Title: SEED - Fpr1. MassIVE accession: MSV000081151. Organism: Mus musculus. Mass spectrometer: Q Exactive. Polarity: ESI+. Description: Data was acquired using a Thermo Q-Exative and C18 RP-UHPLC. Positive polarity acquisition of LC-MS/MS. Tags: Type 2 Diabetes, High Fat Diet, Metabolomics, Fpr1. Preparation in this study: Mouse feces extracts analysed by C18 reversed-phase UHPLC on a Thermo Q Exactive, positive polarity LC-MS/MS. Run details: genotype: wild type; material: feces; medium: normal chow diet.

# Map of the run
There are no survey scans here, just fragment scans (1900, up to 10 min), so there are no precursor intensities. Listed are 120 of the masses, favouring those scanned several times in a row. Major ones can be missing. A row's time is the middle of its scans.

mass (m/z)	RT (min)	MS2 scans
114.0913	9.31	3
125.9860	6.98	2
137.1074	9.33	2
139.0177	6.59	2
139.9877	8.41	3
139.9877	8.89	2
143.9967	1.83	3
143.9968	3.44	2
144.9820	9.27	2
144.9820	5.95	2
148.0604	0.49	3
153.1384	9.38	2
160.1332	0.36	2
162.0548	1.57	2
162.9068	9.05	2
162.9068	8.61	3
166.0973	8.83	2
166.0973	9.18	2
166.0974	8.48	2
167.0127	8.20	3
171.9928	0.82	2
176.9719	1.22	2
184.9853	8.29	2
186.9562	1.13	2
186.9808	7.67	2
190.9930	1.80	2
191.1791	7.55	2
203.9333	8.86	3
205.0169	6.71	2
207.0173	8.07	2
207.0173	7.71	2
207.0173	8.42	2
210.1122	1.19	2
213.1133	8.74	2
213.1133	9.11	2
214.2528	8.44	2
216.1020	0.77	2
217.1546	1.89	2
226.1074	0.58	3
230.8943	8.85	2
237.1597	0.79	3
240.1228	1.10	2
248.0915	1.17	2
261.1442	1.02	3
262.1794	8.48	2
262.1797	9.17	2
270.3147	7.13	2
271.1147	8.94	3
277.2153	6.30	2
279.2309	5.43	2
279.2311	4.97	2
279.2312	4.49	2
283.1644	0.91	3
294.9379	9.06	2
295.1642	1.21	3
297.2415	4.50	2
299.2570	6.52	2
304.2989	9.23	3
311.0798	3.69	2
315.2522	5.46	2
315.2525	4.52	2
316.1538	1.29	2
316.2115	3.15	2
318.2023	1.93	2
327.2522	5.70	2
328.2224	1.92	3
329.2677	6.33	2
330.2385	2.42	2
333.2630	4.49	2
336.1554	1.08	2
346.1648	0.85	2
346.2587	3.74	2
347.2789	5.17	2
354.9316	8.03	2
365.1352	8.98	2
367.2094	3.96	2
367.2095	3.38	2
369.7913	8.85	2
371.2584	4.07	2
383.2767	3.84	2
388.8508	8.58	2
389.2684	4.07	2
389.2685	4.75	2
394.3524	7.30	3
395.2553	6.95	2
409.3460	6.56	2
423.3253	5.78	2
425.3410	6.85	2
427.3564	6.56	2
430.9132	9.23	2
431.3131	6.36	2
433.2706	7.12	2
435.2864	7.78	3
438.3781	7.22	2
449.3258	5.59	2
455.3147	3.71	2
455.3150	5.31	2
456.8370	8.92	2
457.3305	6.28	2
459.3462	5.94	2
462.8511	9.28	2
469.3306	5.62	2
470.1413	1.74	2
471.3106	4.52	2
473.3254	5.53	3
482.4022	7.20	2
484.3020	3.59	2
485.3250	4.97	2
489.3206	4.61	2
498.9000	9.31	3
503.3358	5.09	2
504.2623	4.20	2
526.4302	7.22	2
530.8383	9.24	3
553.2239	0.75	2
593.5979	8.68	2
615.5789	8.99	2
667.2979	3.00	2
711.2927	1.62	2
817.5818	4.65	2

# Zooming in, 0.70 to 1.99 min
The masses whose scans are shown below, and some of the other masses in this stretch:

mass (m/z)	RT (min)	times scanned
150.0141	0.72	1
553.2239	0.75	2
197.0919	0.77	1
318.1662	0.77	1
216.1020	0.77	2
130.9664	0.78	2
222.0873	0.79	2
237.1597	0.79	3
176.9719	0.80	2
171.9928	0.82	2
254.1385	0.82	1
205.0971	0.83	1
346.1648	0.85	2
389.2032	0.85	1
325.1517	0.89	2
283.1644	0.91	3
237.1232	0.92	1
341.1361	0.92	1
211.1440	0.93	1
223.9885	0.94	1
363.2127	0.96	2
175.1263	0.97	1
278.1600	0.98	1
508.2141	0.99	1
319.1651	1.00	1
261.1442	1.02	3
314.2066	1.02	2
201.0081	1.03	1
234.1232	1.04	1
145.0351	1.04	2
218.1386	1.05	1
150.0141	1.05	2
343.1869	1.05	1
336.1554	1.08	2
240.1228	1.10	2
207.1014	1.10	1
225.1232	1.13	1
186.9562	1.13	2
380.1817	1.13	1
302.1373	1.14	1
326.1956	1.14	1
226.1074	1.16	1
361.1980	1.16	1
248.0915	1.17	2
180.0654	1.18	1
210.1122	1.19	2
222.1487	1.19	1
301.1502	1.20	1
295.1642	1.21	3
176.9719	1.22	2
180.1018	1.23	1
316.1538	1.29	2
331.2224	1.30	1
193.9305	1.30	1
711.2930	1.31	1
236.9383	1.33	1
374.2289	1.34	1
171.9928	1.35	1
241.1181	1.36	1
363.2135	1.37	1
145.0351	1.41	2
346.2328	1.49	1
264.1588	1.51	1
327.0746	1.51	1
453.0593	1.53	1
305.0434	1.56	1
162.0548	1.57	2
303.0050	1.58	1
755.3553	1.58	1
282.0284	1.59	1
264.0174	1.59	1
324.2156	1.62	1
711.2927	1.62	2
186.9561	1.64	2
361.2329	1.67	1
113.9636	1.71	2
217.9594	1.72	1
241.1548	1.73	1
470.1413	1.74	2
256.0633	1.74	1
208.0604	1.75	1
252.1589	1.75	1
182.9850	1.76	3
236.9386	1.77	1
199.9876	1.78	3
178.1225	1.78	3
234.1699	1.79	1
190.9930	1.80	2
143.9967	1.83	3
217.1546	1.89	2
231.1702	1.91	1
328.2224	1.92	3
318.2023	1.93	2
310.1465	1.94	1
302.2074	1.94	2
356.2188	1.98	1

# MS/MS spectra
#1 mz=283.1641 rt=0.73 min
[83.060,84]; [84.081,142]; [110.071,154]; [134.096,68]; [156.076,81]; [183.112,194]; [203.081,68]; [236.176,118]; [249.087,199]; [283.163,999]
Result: Fragments with one fitting formula: 134.096 C9H12N+, 84.081 C5H10N+, 83.060 C4H7N2+.

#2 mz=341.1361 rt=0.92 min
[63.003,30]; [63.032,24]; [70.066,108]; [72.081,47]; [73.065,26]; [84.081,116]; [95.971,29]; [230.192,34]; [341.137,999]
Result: Fragments with one fitting formula: 84.081 C5H10N+, 72.081 C4H10N+, 70.066 C4H8N+.

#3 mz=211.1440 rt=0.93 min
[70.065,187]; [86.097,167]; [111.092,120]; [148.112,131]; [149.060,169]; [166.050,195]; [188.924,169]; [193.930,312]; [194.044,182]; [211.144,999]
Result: Best ion formula, uncertain: C11H19N2O2+.

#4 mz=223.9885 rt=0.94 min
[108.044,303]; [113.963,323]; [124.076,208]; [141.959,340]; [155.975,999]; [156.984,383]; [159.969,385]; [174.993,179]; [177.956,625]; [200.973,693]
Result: Likely inorganic or metal-containing ion.

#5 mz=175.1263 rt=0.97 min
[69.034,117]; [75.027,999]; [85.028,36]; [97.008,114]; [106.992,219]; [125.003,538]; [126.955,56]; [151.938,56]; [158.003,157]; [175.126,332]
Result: C8H19N2S+; most likely C8H18N2S as [M+H]+. No structure assigned.

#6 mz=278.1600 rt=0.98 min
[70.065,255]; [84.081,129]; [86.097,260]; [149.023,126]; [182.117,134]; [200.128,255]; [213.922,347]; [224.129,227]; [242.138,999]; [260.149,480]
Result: Best ion formula, uncertain: C12H24NO6+.
Fragment ions: 260.149 = C12H22NO5+ | 242.138 = C12H20NO4+ | 224.129 = C12H18NO3+ | 200.128 = C10H18NO3+ | 182.117 = C10H16NO2+ | 149.023 = C8H5O3+ | 86.097 = C5H12N+ | 84.081 = C5H10N+ | 70.065 = C4H8N+

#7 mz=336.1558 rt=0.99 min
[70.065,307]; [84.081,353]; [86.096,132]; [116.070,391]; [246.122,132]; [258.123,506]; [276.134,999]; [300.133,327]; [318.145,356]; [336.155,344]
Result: C16H22N3O5+; most likely C16H21N3O5 as [M+H]+. No structure assigned. This scan alone may not settle the call.
Fragment ions: 336.155 = C16H22N3O5+ precursor | 318.145 = C16H20N3O4+ | 300.133 = C16H18N3O3+ | 276.134 = C14H18N3O3+ | 258.123 = C14H16N3O2+ | 116.070 = C5H10NO2+ | 86.096 = C5H12N+ | 84.081 = C5H10N+ | 70.065 = C4H8N+
Possible structures for C16H21N3O5 [M+H]+ (probability): Gly-Tyr-Pro, NCC(=O)NC(Cc1ccc(O)cc1)C(=O)N1CCCC1C(=O)O 0.39 | none of these 0.61

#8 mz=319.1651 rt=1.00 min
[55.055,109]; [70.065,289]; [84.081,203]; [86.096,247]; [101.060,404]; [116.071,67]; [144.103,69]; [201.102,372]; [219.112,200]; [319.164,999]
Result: Best ion formula, uncertain: C17H23N2O4+.
Fragment ions: 319.164 = C17H23N2O4+ precursor | 219.112 = C12H15N2O2+ | 201.102 = C12H13N2O+ | 144.103 = C7H14NO2+ | 116.071 = C5H10NO2+ | 101.060 = C5H9O2+ | 86.096 = C5H12N+ | 84.081 = C5H10N+ | 70.065 = C4H8N+ | 55.055 = C4H7+

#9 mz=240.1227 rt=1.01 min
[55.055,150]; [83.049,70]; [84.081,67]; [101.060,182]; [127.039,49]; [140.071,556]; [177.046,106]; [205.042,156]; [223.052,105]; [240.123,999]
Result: The ion is C12H18NO4+. This scan alone may not settle the call.
Fragment ions: 240.123 = C12H18NO4+ precursor | 140.071 = C7H10NO2+ | 127.039 = C6H7O3+ | 101.060 = C5H9O2+ | 84.081 = C5H10N+ | 83.049 = C5H7O+ | 55.055 = C4H7+
Possible structures for C12H17NO4 [M+H]+ (probability): CCc1c(O)c(=O)ccn1CCCCC(=O)O (in silico) 0.16 | none of these 0.84

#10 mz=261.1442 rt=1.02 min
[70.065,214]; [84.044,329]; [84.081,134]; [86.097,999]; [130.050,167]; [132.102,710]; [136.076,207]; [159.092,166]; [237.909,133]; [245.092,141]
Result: Level 3: C11H20N2O5 | [M+H]+ | gamma-Glutamylleucine or isomer | CC(C)CC(NC(=O)CCC(N)C(=O)O)C(=O)O.
Fragment ions: 132.102 = C6H14NO2+ | 130.050 = C5H8NO3+ | 86.097 = C5H12N+ | 84.044 = C4H6NO+

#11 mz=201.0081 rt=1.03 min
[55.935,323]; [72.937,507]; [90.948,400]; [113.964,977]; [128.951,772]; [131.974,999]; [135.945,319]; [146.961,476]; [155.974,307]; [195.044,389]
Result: Likely inorganic or metal-containing ion.

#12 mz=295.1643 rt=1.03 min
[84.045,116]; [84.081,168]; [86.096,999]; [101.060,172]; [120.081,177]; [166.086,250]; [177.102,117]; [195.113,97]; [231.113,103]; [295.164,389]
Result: C15H23N2O4+; most likely C15H22N2O4 as [M+H]+. No structure assigned.
Fragment ions: 295.164 = C15H23N2O4+ precursor | 231.113 = C13H15N2O2+ | 195.113 = C10H15N2O2+ | 177.102 = C10H13N2O+ | 166.086 = C9H12NO2+ | 120.081 = C8H10N+ | 101.060 = C5H9O2+ | 86.096 = C5H12N+ | 84.081 = C5H10N+ | 84.045 = C4H6NO+
Possible structures for C15H22N2O4 [M+H]+ (probability): H-Leu-Tyr-OH, CC(C)CC(N)C(=O)NC(Cc1ccc(O)cc1)C(=O)O 0.17 | Ile-Tyr, CCC(C)C(N)C(=O)NC(Cc1ccc(O)cc1)C(=O)O 0.10 | none of these 0.73

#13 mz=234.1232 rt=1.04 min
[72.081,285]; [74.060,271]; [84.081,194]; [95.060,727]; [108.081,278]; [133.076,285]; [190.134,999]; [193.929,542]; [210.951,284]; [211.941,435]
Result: Best ion formula, uncertain: C12H16N3O2+.
Fragment ions: 190.134 = C11H16N3+ | 133.076 = C8H9N2+ | 108.081 = C7H10N+ | 95.060 = C5H7N2+ | 84.081 = C5H10N+ | 74.060 = C3H8NO+ | 72.081 = C4H10N+
Possible structures for C12H15N3O2 [M+H]+ (probability): Cc1ccc(C)n1C(Cc1cnc[nH]1)C(=O)O 0.41 | Cc1cc(C(=O)O)c(C)n1CCc1cnc[nH]1 0.09 | none of these 0.50

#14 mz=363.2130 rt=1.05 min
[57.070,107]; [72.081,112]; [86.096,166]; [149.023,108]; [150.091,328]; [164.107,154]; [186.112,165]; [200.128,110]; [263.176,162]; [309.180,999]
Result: C16H31N2O7+; most likely C16H30N2O7 as [M+H]+. No structure assigned.
Fragment ions: 309.180 = C16H25N2O4+ | 263.176 = C15H23N2O2+ | 200.128 = C10H18NO3+ | 186.112 = C9H16NO3+ | 164.107 = C10H14NO+ | 150.091 = C9H12NO+ | 149.023 = C8H5O3+ | 86.096 = C5H12N+ | 72.081 = C4H10N+ | 57.070 = C4H9+

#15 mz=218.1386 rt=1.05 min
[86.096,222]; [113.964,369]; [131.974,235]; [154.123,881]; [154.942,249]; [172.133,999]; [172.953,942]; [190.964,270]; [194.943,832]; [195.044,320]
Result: The ion is C10H20NO4+. Much of the strong signal is not assigned to this ion.

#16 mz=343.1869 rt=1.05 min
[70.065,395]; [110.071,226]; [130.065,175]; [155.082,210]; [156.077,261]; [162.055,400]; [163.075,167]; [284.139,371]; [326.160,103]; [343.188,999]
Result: C17H23N6O2+; most likely C17H22N6O2 as [M+H]+. No structure assigned. This scan alone may not settle the call.
Fragment ions: 343.188 = C17H23N6O2+ precursor | 326.160 = C17H20N5O2+ | 284.139 = C16H18N3O2+ | 163.075 = C10H11O2+ | 162.055 = C9H8NO2+ | 156.077 = C6H10N3O2+ | 155.082 = C7H11N2O2+ | 130.065 = C9H8N+ | 110.071 = C5H8N3+ | 70.065 = C4H8N+
Possible structures for C17H22N6O2 [M+H]+ (probability): NC(N)=NCCCC1NC(=O)C(Cc2c[nH]c3ccccc23)NC1=O 0.40 | none of these 0.60

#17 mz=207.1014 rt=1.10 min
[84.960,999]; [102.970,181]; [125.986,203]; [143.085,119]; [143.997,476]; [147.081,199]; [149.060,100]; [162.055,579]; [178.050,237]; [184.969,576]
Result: Reads as calcium adduct ion (CaC6H19N2O3+).

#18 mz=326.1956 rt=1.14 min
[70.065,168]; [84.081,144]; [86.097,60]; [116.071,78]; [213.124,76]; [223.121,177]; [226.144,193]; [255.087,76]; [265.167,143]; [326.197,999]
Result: Tentative formulas, best first: C17H28NO5+, score 0.53. Assuming C17H28NO5+: fragments: 226.144 C12H20NO3+, 116.071 C5H10NO2+, 86.097 C5H12N+, 84.081 C5H10N+, 70.065 C4H8N+.

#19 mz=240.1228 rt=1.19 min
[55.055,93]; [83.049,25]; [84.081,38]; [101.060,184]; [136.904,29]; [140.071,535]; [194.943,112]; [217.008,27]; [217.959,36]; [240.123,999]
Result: The ion is C12H18NO4+.
Fragment ions: 240.123 = C12H18NO4+ precursor | 140.071 = C7H10NO2+ | 101.060 = C5H9O2+ | 84.081 = C5H10N+ | 83.049 = C5H7O+ | 55.055 = C4H7+
Possible structures for C12H17NO4 [M+H]+ (probability): CCc1c(O)c(=O)ccn1CCCCC(=O)O (in silico) 0.17 | none of these 0.83

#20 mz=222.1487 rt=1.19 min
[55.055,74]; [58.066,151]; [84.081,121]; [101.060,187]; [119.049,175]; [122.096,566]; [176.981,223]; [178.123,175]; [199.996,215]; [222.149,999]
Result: Best ion formula, uncertain: C13H20NO2+.
Fragment ions: 222.149 = C13H20NO2+ precursor | 178.123 = C11H16NO+ | 122.096 = C8H12N+ | 119.049 = C8H7O+ | 101.060 = C5H9O2+ | 84.081 = C5H10N+ | 58.066 = C3H8N+ | 55.055 = C4H7+

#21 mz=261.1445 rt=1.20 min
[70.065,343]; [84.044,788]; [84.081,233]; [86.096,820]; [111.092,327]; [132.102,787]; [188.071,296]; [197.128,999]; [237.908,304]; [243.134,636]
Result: C11H21N2O5+; most likely C11H20N2O5 as [M+H]+. No structure assigned.
Fragment ions: 243.134 = C11H19N2O4+ | 197.128 = C10H17N2O2+ | 132.102 = C6H14NO2+ | 111.092 = C6H11N2+ | 86.096 = C5H12N+ | 84.081 = C5H10N+ | 84.044 = C4H6NO+ | 70.065 = C4H8N+
Possible structures for C11H20N2O5 [M+H]+ (probability): Glu-Leu, CC(C)CC(NC(=O)C(N)CCC(=O)O)C(=O)O 0.32 | glutamylisoleucine, CCC(C)C(NC(=O)C(N)CCC(=O)O)C(=O)O 0.06 | none of these 0.62

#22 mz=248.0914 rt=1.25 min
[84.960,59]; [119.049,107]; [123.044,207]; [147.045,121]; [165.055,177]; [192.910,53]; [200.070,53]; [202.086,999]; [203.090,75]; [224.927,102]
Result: C13H14NO4+; most likely C13H13NO4 as [M+H]+. No structure assigned.
Fragment ions: 202.086 = C12H12NO2+ | 200.070 = C12H10NO2+ | 165.055 = C9H9O3+ | 147.045 = C9H7O2+ | 123.044 = C7H7O2+ | 119.049 = C8H7O+
Possible structures for C13H13NO4 [M+H]+ (probability): 2-(but-2-ynoylamino)-3-(4-hydroxyphenyl)propanoic acid, CC#CC(=O)NC(Cc1ccc(O)cc1)C(=O)O 0.40 | none of these 0.60

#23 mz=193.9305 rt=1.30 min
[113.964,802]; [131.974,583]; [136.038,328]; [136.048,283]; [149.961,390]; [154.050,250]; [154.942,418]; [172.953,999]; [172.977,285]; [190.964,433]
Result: Likely inorganic or metal-containing ion.

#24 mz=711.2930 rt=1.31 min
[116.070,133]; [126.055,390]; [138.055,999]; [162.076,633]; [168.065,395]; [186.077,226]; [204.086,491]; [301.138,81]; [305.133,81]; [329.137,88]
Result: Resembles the [M+H]+ spectrum of (NAG)(NAM)-Ae (CC(=O)NC1C(OC2C(CO)OC(O)C(NC(C)=O)C2OC(C)C(=O)NC(C)C(=O)NC(CCC(=O)O)C(=O)O)OC(CO)C(O)C1O, m/z 697.2774); the precursor differs by +CH2. Formula C28H46N4O17, [M+H]+. Treat the relationship as a lead only.
Fragment ions: 329.137 = C19H21O5+ | 301.138 = C13H21N2O6+ | 204.086 = C8H14NO5+ | 186.077 = C8H12NO4+ | 168.065 = C8H10NO3+ | 162.076 = C6H12NO4+ | 138.055 = C7H8NO2+ | 126.055 = C6H8NO2+ | 116.070 = C5H10NO2+

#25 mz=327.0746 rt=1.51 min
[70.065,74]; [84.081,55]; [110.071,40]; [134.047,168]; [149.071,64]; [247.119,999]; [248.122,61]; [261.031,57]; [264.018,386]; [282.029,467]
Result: Neutral losses: SO3 to 247.119. Fragments with one fitting formula: 84.081 C5H10N+, 70.065 C4H8N+.

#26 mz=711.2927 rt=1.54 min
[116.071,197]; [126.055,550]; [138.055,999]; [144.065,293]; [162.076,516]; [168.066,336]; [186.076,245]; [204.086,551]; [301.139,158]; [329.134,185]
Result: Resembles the [M+H]+ spectrum of (NAG)(NAM)-Ae (CC(=O)NC1C(OC2C(CO)OC(O)C(NC(C)=O)C2OC(C)C(=O)NC(C)C(=O)NC(CCC(=O)O)C(=O)O)OC(CO)C(O)C1O, m/z 697.2774); the precursor differs by +CH2. Formula C28H46N4O17, [M+H]+. Likely change: one more CH2 (methylated form or homolog). The link is tentative.
Fragment ions: 301.139 = C13H21N2O6+ | 204.086 = C8H14NO5+ | 186.076 = C8H12NO4+ | 168.066 = C8H10NO3+ | 162.076 = C6H12NO4+ | 144.065 = C6H10NO3+ | 138.055 = C7H8NO2+ | 126.055 = C6H8NO2+ | 116.071 = C5H10NO2+

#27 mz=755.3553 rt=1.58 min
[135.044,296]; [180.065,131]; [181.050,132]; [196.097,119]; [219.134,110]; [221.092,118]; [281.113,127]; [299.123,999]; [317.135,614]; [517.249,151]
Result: Tentative formulas, best first: C31H55N4O17+, score 0.44.

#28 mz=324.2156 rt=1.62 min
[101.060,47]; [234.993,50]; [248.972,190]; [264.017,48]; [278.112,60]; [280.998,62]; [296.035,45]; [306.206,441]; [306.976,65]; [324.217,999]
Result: Best ion formula, uncertain: C18H30NO4+. This scan alone may not settle the call.

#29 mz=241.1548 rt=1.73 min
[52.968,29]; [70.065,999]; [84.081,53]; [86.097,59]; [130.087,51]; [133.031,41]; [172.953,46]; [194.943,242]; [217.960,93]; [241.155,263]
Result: C12H21N2O3+; most likely C12H20N2O3 as [M+H]+. No structure assigned.
Fragment ions: 241.155 = C12H21N2O3+ precursor | 130.087 = C6H12NO2+ | 86.097 = C5H12N+ | 84.081 = C5H10N+ | 70.065 = C4H8N+

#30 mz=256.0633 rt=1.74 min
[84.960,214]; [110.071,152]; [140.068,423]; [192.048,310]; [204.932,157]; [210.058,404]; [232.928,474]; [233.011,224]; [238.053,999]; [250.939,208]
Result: Best ion formula, uncertain: C11H14NO4S+. The call may need more than this one scan. Much of the strong signal is not assigned to this ion.

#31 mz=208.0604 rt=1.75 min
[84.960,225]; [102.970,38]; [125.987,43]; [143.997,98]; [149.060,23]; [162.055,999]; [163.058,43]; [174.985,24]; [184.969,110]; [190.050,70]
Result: C10H10NO4+; most likely C10H9NO4 as [M+H]+. No structure assigned.
Fragment ions: 190.050 = C10H8NO3+ | 162.055 = C9H8NO2+

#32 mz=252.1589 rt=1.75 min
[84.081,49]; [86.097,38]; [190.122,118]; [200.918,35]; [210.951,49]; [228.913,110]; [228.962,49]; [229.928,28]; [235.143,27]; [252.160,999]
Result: Best ion formula, uncertain: C14H22NO3+.

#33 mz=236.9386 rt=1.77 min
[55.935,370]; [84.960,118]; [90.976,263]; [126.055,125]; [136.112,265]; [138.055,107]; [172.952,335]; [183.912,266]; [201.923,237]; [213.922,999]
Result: Likely inorganic or metal-containing ion.

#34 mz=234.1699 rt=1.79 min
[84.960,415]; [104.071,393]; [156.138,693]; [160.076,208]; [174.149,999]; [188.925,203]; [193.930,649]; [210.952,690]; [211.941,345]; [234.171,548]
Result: C11H24NO4+; most likely C11H23NO4 as [M+H]+. No structure assigned.

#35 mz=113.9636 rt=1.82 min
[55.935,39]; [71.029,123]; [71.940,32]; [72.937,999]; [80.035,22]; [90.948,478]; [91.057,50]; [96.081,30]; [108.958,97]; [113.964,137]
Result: Reads as iron adduct ion (FeC2H4NO+).

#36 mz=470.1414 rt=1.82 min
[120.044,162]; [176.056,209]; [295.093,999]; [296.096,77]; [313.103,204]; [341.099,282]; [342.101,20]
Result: C20H20N7O7+; most likely C20H19N7O7 as [M+H]+. No structure assigned.
Fragment ions: 341.099 = C15H13N6O4+ | 176.056 = C7H6N5O+ | 120.044 = C7H6NO+
Possible structures for C20H19N7O7 [M+H]+ (probability): N=c1nc(O)c2nc(CN(C=O)c3ccc(C(=O)NC(CCC(=O)O)C(=O)O)cc3)cnc2[nH]1 0.45 | none of these 0.55

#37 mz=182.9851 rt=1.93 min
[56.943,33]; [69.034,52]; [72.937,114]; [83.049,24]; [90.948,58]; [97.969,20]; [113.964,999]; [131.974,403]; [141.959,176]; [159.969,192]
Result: Likely inorganic or metal-containing ion.

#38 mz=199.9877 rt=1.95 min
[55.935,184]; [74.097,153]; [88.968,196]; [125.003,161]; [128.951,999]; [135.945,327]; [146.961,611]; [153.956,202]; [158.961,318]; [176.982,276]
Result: Likely inorganic or metal-containing ion.

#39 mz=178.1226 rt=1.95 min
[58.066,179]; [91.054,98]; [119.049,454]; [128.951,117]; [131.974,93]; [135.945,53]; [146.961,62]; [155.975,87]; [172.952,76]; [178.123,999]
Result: The ion is C11H16NO+.
Fragment ions: 178.123 = C11H16NO+ precursor | 119.049 = C8H7O+ | 91.054 = C7H7+ | 58.066 = C3H8N+
Possible structures for C11H16NO [M]+ (probability): (2-formylphenyl)methyl-trimethylazanium, C[N+](C)(C)Cc1ccccc1C=O 0.28 | trimethyl(phenacyl)azanium, C[N+](C)(C)CC(=O)c1ccccc1 0.17 | (3-formylphenyl)methyl-trimethylazanium, C[N+](C)(C)Cc1cccc(C=O)c1 0.11 | (4-formylphenyl)methyl-trimethylazanium, C[N+](C)(C)Cc1ccc(C=O)cc1 0.07 | none of these 0.37

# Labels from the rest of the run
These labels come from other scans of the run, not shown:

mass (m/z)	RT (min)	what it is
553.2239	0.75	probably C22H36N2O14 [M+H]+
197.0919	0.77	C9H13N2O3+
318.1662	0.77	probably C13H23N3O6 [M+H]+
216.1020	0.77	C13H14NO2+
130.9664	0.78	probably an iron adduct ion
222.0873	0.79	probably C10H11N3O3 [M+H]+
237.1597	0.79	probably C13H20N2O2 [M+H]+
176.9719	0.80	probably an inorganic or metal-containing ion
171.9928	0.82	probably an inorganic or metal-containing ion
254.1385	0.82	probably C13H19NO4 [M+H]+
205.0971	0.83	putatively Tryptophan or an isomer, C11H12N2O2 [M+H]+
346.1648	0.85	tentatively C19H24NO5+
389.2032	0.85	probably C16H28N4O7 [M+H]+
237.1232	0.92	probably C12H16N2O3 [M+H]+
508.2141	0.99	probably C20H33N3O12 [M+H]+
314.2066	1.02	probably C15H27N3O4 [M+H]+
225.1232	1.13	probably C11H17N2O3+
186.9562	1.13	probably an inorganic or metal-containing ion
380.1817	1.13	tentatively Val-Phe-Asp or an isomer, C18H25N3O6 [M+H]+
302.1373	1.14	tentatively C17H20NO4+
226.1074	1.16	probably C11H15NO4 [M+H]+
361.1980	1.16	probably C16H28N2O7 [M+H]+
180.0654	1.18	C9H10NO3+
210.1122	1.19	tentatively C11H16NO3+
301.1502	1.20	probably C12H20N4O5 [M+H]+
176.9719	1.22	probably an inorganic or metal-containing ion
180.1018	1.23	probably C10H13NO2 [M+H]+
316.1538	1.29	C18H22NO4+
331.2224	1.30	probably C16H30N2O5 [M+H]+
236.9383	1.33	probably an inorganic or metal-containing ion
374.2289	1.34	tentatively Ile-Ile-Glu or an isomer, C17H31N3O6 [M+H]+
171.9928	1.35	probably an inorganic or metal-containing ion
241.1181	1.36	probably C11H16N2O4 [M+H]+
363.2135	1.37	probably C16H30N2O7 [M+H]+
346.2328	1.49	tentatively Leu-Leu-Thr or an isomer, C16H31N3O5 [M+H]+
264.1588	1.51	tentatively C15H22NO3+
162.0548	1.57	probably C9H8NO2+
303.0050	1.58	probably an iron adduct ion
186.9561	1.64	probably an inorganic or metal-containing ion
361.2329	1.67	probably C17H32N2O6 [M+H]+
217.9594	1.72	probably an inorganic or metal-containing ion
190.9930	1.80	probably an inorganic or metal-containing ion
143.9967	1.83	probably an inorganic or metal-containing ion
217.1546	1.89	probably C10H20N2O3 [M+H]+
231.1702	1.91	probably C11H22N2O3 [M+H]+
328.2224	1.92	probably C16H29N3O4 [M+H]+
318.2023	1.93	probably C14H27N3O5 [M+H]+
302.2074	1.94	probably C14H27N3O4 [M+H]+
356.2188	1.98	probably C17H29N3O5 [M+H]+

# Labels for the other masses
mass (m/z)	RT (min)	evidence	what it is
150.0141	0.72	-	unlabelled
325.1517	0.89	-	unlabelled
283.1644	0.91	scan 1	unlabelled
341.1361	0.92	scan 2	unlabelled
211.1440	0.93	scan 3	tentatively C11H19N2O2+
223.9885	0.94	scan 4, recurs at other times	probably an inorganic or metal-containing ion (perhaps background, or a peak's tail)
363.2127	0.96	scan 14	probably C16H30N2O7 [M+H]+
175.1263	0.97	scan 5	probably C8H18N2S [M+H]+
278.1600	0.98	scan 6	tentatively C12H24NO6+
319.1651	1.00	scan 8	tentatively C17H23N2O4+
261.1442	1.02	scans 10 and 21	tentatively gamma-Glutamylleucine or an isomer, C11H20N2O5 [M+H]+
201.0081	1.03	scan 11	probably an inorganic or metal-containing ion
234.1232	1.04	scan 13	tentatively C12H16N3O2+
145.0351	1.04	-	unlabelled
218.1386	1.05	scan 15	probably C10H20NO4+ (the spectrum may be mixed)
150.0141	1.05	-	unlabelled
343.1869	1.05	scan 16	probably C17H22N6O2 [M+H]+
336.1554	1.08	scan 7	probably C16H21N3O5 [M+H]+
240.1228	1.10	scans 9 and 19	probably C12H18NO4+
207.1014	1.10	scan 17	probably a calcium adduct ion
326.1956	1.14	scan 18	unlabelled
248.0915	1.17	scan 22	probably C13H13NO4 [M+H]+
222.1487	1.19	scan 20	tentatively C13H20NO2+
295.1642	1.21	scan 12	probably C15H22N2O4 [M+H]+
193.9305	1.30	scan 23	probably an inorganic or metal-containing ion
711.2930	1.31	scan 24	probably C28H46N4O17 [M+H]+
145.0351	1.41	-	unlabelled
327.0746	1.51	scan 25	unlabelled
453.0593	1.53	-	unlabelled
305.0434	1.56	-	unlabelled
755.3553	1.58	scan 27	unlabelled
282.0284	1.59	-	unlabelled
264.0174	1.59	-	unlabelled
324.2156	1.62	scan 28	tentatively C18H30NO4+
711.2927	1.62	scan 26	probably C28H46N4O17 [M+H]+
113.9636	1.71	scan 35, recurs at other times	probably an iron adduct ion (perhaps background, or a peak's tail)
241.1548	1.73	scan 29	probably C12H20N2O3 [M+H]+
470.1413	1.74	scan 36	probably C20H19N7O7 [M+H]+
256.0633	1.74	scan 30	tentatively C11H14NO4S+ (the spectrum may be mixed)
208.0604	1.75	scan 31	probably C10H9NO4 [M+H]+
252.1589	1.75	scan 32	tentatively C14H22NO3+
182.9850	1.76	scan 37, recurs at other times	probably an inorganic or metal-containing ion (perhaps background, or a peak's tail)
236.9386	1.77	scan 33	probably an inorganic or metal-containing ion
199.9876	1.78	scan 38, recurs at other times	probably an inorganic or metal-containing ion (perhaps background, or a peak's tail)
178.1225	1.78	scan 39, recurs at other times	C11H16NO+ (perhaps background, or a peak's tail)
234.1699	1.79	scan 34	probably C11H23NO4 [M+H]+
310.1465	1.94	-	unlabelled